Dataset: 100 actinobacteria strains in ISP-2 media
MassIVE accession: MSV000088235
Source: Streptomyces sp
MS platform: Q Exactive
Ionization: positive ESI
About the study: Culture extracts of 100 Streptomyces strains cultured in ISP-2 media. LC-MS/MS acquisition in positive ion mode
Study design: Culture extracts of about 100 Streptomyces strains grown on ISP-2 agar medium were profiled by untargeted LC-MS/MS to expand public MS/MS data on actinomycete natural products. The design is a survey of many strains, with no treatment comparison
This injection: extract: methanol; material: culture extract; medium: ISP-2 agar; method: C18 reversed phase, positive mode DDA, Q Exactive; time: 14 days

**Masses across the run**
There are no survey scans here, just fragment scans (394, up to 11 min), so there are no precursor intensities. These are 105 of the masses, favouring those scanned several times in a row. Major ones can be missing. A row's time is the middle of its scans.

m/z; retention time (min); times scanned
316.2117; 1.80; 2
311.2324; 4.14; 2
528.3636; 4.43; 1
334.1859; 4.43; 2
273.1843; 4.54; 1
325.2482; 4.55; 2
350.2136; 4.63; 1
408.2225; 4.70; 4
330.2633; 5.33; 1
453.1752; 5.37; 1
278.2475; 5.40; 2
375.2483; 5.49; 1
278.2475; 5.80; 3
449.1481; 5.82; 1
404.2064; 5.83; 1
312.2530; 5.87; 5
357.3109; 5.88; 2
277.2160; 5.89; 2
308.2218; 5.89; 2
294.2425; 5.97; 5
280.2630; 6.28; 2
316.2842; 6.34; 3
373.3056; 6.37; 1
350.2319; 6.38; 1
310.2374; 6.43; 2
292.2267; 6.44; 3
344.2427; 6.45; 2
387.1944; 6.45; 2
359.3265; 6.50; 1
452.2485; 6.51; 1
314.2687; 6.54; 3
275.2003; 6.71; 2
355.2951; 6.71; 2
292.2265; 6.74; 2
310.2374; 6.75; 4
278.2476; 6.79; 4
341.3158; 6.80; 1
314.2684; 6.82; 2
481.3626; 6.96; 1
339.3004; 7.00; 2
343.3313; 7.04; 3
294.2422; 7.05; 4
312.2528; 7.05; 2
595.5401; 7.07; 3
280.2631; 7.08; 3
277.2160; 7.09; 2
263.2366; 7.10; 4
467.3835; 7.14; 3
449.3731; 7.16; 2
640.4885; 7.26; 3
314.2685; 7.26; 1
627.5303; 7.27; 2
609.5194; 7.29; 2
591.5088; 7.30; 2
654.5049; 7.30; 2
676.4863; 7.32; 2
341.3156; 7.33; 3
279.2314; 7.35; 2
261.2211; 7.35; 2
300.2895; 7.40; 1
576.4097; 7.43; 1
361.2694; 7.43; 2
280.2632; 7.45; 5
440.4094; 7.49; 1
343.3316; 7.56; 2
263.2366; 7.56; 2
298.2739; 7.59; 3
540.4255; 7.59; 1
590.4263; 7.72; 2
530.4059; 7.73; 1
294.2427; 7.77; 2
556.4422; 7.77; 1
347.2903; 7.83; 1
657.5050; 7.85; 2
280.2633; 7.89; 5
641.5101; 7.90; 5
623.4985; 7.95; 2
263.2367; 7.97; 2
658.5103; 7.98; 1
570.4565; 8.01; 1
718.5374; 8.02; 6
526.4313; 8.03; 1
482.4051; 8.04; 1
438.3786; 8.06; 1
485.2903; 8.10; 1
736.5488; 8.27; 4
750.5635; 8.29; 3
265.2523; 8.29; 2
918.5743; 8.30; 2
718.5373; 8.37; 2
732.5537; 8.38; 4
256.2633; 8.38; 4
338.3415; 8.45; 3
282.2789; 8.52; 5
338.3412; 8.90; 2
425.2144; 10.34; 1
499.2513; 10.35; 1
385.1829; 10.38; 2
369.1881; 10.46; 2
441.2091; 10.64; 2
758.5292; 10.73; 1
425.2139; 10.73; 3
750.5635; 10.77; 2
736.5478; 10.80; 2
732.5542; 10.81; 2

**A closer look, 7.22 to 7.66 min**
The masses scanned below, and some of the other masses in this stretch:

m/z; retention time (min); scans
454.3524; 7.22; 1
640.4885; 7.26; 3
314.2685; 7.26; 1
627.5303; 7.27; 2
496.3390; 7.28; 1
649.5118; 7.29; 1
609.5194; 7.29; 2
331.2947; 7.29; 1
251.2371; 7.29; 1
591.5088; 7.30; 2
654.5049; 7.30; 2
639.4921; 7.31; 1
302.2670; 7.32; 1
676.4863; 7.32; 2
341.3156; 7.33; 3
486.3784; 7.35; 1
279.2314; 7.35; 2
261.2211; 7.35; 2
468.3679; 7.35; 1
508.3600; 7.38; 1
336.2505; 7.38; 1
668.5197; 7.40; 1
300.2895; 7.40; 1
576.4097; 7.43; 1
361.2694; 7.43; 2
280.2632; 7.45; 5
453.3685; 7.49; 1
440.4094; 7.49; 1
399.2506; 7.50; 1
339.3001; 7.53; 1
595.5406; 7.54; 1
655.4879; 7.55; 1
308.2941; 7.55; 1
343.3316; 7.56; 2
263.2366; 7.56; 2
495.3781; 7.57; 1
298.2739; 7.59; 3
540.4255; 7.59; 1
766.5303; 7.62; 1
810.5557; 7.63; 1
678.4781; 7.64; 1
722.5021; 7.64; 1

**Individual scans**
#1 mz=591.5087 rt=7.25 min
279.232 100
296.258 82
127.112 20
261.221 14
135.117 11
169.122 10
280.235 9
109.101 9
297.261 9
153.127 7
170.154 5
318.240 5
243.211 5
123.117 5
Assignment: Tentative composition C36H67N2O4+.
Peak assignments: 109.101 C8H13+; 127.112 C8H15O+; 153.127 C10H17O+; 169.122 C10H17O2+; 170.154 C10H20NO+; 243.211 C18H27+; 261.221 C18H29O+; 279.232 C18H31O2+; 296.258 C18H34NO2+

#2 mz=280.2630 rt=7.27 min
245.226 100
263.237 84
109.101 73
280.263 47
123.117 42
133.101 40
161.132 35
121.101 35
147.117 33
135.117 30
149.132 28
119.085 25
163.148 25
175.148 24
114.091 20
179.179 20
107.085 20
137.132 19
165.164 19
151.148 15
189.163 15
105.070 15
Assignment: Composition C18H34NO+; not identified further.
Peak assignments: 105.070 C8H9+; 107.085 C8H11+; 109.101 C8H13+; 114.091 C6H12NO+; 119.085 C9H11+; 137.132 C10H17+; 147.117 C11H15+; 149.132 C11H17+; 151.148 C11H19+; 163.148 C12H19+; 165.164 C12H21+; 179.179 C13H23+; 245.226 C18H29+; 263.237 C18H31O+; 280.263 C18H34NO+ (precursor)

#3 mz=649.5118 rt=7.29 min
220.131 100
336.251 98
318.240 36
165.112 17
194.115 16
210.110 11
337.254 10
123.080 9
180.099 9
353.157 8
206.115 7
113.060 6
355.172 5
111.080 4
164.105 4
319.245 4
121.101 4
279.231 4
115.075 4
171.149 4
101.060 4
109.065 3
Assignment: Tentative composition C36H70N2NaO6+. Another ion of the same compound would help confirm this.
Peak assignments: 111.080 C7H11O+; 113.060 C6H9O2+; 164.105 C8H15NNaO+; 165.112 C7H17O4+; 180.099 C8H15NNaO2+; 194.115 C9H17NNaO2+; 206.115 C10H17NNaO2+; 210.110 C9H17NNaO3+; 220.131 C11H19NNaO2+; 279.231 C18H31O2+; 318.240 C18H33NNaO2+; 336.251 C18H35NNaO3+

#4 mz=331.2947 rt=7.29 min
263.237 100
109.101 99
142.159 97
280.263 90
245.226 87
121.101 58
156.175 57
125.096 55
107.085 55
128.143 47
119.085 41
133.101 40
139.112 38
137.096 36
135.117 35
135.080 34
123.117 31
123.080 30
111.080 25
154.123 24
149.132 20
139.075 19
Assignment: Ranked ion formulas (unconfirmed): C18H39N2O3+, score 0.44. Low-mass fragments fit 156.175 C10H22N+, 142.159 C9H20N+, 128.143 C8H18N+, 119.085 C9H11+, 111.080 C7H11O+, 109.101 C8H13+, 107.085 C8H11+.

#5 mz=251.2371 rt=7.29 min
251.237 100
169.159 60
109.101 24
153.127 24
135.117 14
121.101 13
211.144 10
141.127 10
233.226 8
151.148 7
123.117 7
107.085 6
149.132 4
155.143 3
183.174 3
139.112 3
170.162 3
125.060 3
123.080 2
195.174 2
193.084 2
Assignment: Composition C17H31O+; not identified further.
Peak assignments: 107.085 C8H11+; 109.101 C8H13+; 139.112 C9H15O+; 141.127 C9H17O+; 149.132 C11H17+; 151.148 C11H19+; 153.127 C10H17O+; 155.143 C10H19O+; 169.159 C11H21O+; 183.174 C12H23O+; 195.174 C13H23O+; 233.226 C17H29+; 251.237 C17H31O+ (precursor)

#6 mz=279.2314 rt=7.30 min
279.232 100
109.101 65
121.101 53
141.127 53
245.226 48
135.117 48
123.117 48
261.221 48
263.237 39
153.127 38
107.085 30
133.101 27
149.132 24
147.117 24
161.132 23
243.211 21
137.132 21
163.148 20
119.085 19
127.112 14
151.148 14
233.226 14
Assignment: Composition C18H31O2+; not identified further.
Peak assignments: 107.085 C8H11+; 109.101 C8H13+; 119.085 C9H11+; 127.112 C8H15O+; 137.132 C10H17+; 141.127 C9H17O+; 147.117 C11H15+; 149.132 C11H17+; 151.148 C11H19+; 153.127 C10H17O+; 161.132 C12H17+; 163.148 C12H19+; 233.226 C17H29+; 243.211 C18H27+; 261.221 C18H29O+; 279.232 C18H31O2+ (precursor)

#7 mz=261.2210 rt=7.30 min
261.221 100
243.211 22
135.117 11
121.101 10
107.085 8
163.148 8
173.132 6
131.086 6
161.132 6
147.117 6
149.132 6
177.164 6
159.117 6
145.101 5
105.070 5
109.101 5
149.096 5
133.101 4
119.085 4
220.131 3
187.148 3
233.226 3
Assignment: Composition C18H29O+; not identified further.
Peak assignments: 105.070 C8H9+; 107.085 C8H11+; 109.101 C8H13+; 119.085 C9H11+; 131.086 C10H11+; 145.101 C11H13+; 147.117 C11H15+; 149.096 C10H13O+; 149.132 C11H17+; 159.117 C12H15+; 161.132 C12H17+; 163.148 C12H19+; 173.132 C13H17+; 177.164 C13H21+; 187.148 C14H19+; 233.226 C17H29+; 243.211 C18H27+; 261.221 C18H29O+ (precursor)

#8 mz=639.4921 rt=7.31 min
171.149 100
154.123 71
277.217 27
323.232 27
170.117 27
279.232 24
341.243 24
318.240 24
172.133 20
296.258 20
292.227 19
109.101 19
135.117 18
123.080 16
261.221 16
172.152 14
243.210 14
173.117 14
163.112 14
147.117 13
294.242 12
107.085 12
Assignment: Ranked ion formulas (unconfirmed): C36H67N2O7+, score 0.11. Low-mass fragments fit 172.133 C9H18NO2+, 147.117 C11H15+, 109.101 C8H13+, 107.085 C8H11+.

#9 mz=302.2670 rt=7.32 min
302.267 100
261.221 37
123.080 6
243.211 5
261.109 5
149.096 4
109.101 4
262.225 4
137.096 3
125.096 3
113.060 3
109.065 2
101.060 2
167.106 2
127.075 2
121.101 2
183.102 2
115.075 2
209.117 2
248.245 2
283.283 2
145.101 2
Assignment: Unknown.

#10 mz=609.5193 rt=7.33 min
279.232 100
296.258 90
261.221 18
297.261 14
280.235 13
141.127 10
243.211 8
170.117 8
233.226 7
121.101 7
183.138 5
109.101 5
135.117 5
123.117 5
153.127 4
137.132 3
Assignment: Tentative composition C36H69N2O5+. Another ion of the same compound would help confirm this.
Peak assignments: 109.101 C8H13+; 141.127 C9H17O+; 153.127 C10H17O+; 170.117 C9H16NO2+; 183.138 C11H19O2+; 233.226 C17H29+; 243.211 C18H27+; 261.221 C18H29O+; 279.232 C18H31O2+; 296.258 C18H34NO2+

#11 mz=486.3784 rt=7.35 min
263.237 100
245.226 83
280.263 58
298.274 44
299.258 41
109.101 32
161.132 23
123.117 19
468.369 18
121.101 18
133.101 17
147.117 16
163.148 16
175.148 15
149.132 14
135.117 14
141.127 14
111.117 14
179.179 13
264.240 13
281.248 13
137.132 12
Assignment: Tentative composition C27H52NO6+.
Peak assignments: 109.101 C8H13+; 111.117 C8H15+; 137.132 C10H17+; 141.127 C9H17O+; 147.117 C11H15+; 149.132 C11H17+; 161.132 C12H17+; 163.148 C12H19+; 175.148 C13H19+; 179.179 C13H23+; 245.226 C18H29+; 263.237 C18H31O+; 280.263 C18H34NO+; 281.248 C18H33O2+; 298.274 C18H36NO2+; 299.258 C18H35O3+; 468.369 C27H50NO5+

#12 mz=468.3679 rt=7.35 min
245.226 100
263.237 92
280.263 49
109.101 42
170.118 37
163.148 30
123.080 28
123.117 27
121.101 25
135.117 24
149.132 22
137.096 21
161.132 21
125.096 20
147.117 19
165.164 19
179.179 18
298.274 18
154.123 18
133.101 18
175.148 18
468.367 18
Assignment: Tentative composition C27H50NO5+.
Peak assignments: 109.101 C8H13+; 125.096 C8H13O+; 147.117 C11H15+; 149.132 C11H17+; 154.123 C9H16NO+; 161.132 C12H17+; 163.148 C12H19+; 165.164 C12H21+; 170.118 C9H16NO2+; 175.148 C13H19+; 179.179 C13H23+; 245.226 C18H29+; 263.237 C18H31O+; 280.263 C18H34NO+; 298.274 C18H36NO2+; 468.367 C27H50NO5+ (precursor)

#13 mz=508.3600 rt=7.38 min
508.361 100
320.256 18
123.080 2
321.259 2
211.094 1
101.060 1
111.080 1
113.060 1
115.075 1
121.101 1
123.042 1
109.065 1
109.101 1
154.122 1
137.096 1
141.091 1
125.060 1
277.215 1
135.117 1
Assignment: Tentative composition C27H51NNaO6+. Another ion of the same compound would help confirm this.
Peak assignments: 101.060 C5H9O2+; 109.065 C7H9O+; 109.101 C8H13+; 111.080 C7H11O+; 113.060 C6H9O2+; 115.075 C6H11O2+; 123.042 C5H8NaO2+; 154.122 C9H16NO+; 211.094 C9H16NaO4+; 320.256 C18H35NNaO2+; 508.361 C27H51NNaO6+ (precursor)

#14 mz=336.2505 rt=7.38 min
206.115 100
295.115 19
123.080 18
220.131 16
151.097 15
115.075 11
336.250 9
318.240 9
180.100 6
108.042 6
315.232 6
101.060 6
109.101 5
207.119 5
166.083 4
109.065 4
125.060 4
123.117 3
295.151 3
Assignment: Tentative composition C18H35NNaO3+.
Peak assignments: 101.060 C5H9O2+; 108.042 C4H7NNaO+; 109.065 C7H9O+; 109.101 C8H13+; 115.075 C6H11O2+; 166.083 C7H13NNaO2+; 180.100 C8H15NNaO2+; 206.115 C10H17NNaO2+; 220.131 C11H19NNaO2+; 318.240 C18H33NNaO2+; 336.250 C18H35NNaO3+ (precursor)

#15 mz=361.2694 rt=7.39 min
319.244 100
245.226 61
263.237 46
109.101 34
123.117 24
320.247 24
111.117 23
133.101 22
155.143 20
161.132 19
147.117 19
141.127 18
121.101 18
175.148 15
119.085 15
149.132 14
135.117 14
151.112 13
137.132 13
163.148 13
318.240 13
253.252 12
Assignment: Low-mass fragments fit 163.148 C12H19+, 161.132 C12H17+, 149.132 C11H17+, 147.117 C11H15+, 137.132 C10H17+, 119.085 C9H11+, 111.117 C8H15+, 109.101 C8H13+.

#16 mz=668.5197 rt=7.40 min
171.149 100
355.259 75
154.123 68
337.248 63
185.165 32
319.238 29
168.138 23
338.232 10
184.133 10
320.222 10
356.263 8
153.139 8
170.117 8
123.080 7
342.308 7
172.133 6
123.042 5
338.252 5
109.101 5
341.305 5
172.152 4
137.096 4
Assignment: Low-mass fragments fit 153.139 C9H17N2+, 109.101 C8H13+.

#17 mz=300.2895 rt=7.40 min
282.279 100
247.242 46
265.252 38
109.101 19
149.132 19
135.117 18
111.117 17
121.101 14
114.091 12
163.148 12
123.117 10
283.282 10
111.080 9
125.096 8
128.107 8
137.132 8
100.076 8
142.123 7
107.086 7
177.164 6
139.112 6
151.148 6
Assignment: Composition C18H38NO2+; not identified further.
Peak assignments: 100.076 C5H10NO+; 107.086 C8H11+; 109.101 C8H13+; 111.080 C7H11O+; 111.117 C8H15+; 114.091 C6H12NO+; 125.096 C8H13O+; 128.107 C7H14NO+; 137.132 C10H17+; 139.112 C9H15O+; 142.123 C8H16NO+; 149.132 C11H17+; 151.148 C11H19+; 163.148 C12H19+; 247.242 C18H31+; 265.252 C18H33O+; 282.279 C18H36NO+

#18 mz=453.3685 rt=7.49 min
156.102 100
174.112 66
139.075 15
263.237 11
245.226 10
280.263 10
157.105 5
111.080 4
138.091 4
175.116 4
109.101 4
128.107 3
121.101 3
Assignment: Tentative composition C26H49N2O4+.
Peak assignments: 111.080 C7H11O+; 139.075 C8H11O2+; 156.102 C8H14NO2+; 174.112 C8H16NO3+; 245.226 C18H29+; 263.237 C18H31O+; 280.263 C18H34NO+

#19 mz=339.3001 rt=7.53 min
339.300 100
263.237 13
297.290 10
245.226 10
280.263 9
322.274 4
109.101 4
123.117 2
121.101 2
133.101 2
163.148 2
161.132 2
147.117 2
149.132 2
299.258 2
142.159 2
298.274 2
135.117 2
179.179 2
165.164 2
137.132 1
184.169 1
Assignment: Composition C20H39N2O2+; not identified further.
Peak assignments: 109.101 C8H13+; 137.132 C10H17+; 142.159 C9H20N+; 147.117 C11H15+; 149.132 C11H17+; 161.132 C12H17+; 163.148 C12H19+; 165.164 C12H21+; 179.179 C13H23+; 184.169 C11H22NO+; 245.226 C18H29+; 263.237 C18H31O+; 280.263 C18H34NO+; 297.290 C18H37N2O+; 298.274 C18H36NO2+; 322.274 C20H36NO2+; 339.300 C20H39N2O2+ (precursor)

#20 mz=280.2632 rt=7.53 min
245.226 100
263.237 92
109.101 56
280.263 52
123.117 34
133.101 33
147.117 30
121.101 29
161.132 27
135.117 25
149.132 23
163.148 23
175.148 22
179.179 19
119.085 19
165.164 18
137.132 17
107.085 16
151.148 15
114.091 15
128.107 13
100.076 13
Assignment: Composition C18H34NO+; not identified further.
Peak assignments: 100.076 C5H10NO+; 107.085 C8H11+; 109.101 C8H13+; 114.091 C6H12NO+; 119.085 C9H11+; 128.107 C7H14NO+; 137.132 C10H17+; 147.117 C11H15+; 149.132 C11H17+; 151.148 C11H19+; 163.148 C12H19+; 165.164 C12H21+; 179.179 C13H23+; 245.226 C18H29+; 263.237 C18H31O+; 280.263 C18H34NO+ (precursor)

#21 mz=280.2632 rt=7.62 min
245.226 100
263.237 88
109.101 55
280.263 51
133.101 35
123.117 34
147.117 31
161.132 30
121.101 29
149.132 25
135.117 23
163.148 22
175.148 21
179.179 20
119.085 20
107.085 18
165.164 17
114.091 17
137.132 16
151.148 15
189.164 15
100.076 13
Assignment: Composition C18H34NO+; not identified further.
Peak assignments: 100.076 C5H10NO+; 107.085 C8H11+; 109.101 C8H13+; 114.091 C6H12NO+; 119.085 C9H11+; 137.132 C10H17+; 147.117 C11H15+; 149.132 C11H17+; 151.148 C11H19+; 163.148 C12H19+; 165.164 C12H21+; 179.179 C13H23+; 245.226 C18H29+; 263.237 C18H31O+; 280.263 C18H34NO+ (precursor)

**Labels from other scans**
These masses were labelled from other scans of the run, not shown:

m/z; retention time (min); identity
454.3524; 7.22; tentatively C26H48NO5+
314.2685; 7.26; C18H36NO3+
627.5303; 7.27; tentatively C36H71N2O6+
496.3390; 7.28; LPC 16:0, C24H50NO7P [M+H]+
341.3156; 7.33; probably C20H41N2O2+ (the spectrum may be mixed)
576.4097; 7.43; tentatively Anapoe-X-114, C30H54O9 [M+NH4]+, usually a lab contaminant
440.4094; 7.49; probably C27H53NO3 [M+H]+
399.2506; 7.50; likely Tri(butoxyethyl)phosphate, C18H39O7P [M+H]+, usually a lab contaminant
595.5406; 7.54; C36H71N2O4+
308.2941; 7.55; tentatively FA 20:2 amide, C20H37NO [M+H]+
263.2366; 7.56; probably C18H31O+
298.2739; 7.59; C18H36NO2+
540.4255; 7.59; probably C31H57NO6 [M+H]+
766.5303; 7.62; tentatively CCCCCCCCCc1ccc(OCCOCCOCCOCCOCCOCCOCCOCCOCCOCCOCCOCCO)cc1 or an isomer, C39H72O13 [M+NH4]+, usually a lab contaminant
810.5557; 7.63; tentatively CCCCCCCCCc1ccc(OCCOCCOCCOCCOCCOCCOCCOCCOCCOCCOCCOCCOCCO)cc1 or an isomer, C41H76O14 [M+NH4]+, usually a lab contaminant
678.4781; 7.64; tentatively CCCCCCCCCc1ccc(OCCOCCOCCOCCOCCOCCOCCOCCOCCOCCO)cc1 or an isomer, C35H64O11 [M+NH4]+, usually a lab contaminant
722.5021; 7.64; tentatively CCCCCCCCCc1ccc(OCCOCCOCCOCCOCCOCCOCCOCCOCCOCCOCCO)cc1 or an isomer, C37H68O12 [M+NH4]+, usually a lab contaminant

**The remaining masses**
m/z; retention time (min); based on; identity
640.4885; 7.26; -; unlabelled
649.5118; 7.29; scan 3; tentatively C36H70N2NaO6+
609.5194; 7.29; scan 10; tentatively C36H69N2O5+
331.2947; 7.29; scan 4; unlabelled
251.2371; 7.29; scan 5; C17H31O+
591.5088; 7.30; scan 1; tentatively C36H67N2O4+
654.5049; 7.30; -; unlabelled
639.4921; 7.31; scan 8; unlabelled
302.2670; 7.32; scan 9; unlabelled
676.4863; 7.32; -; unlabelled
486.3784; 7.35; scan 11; tentatively C27H52NO6+
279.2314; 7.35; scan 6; C18H31O2+
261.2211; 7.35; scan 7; C18H29O+
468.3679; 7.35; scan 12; tentatively C27H50NO5+
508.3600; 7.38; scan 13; tentatively C27H51NNaO6+
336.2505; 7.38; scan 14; tentatively C18H35NNaO3+
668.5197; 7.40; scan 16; unlabelled
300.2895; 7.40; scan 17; C18H38NO2+
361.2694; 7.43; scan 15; unlabelled
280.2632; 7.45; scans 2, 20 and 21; C18H34NO+
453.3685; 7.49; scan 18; tentatively C26H49N2O4+
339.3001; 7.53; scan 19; C20H39N2O2+
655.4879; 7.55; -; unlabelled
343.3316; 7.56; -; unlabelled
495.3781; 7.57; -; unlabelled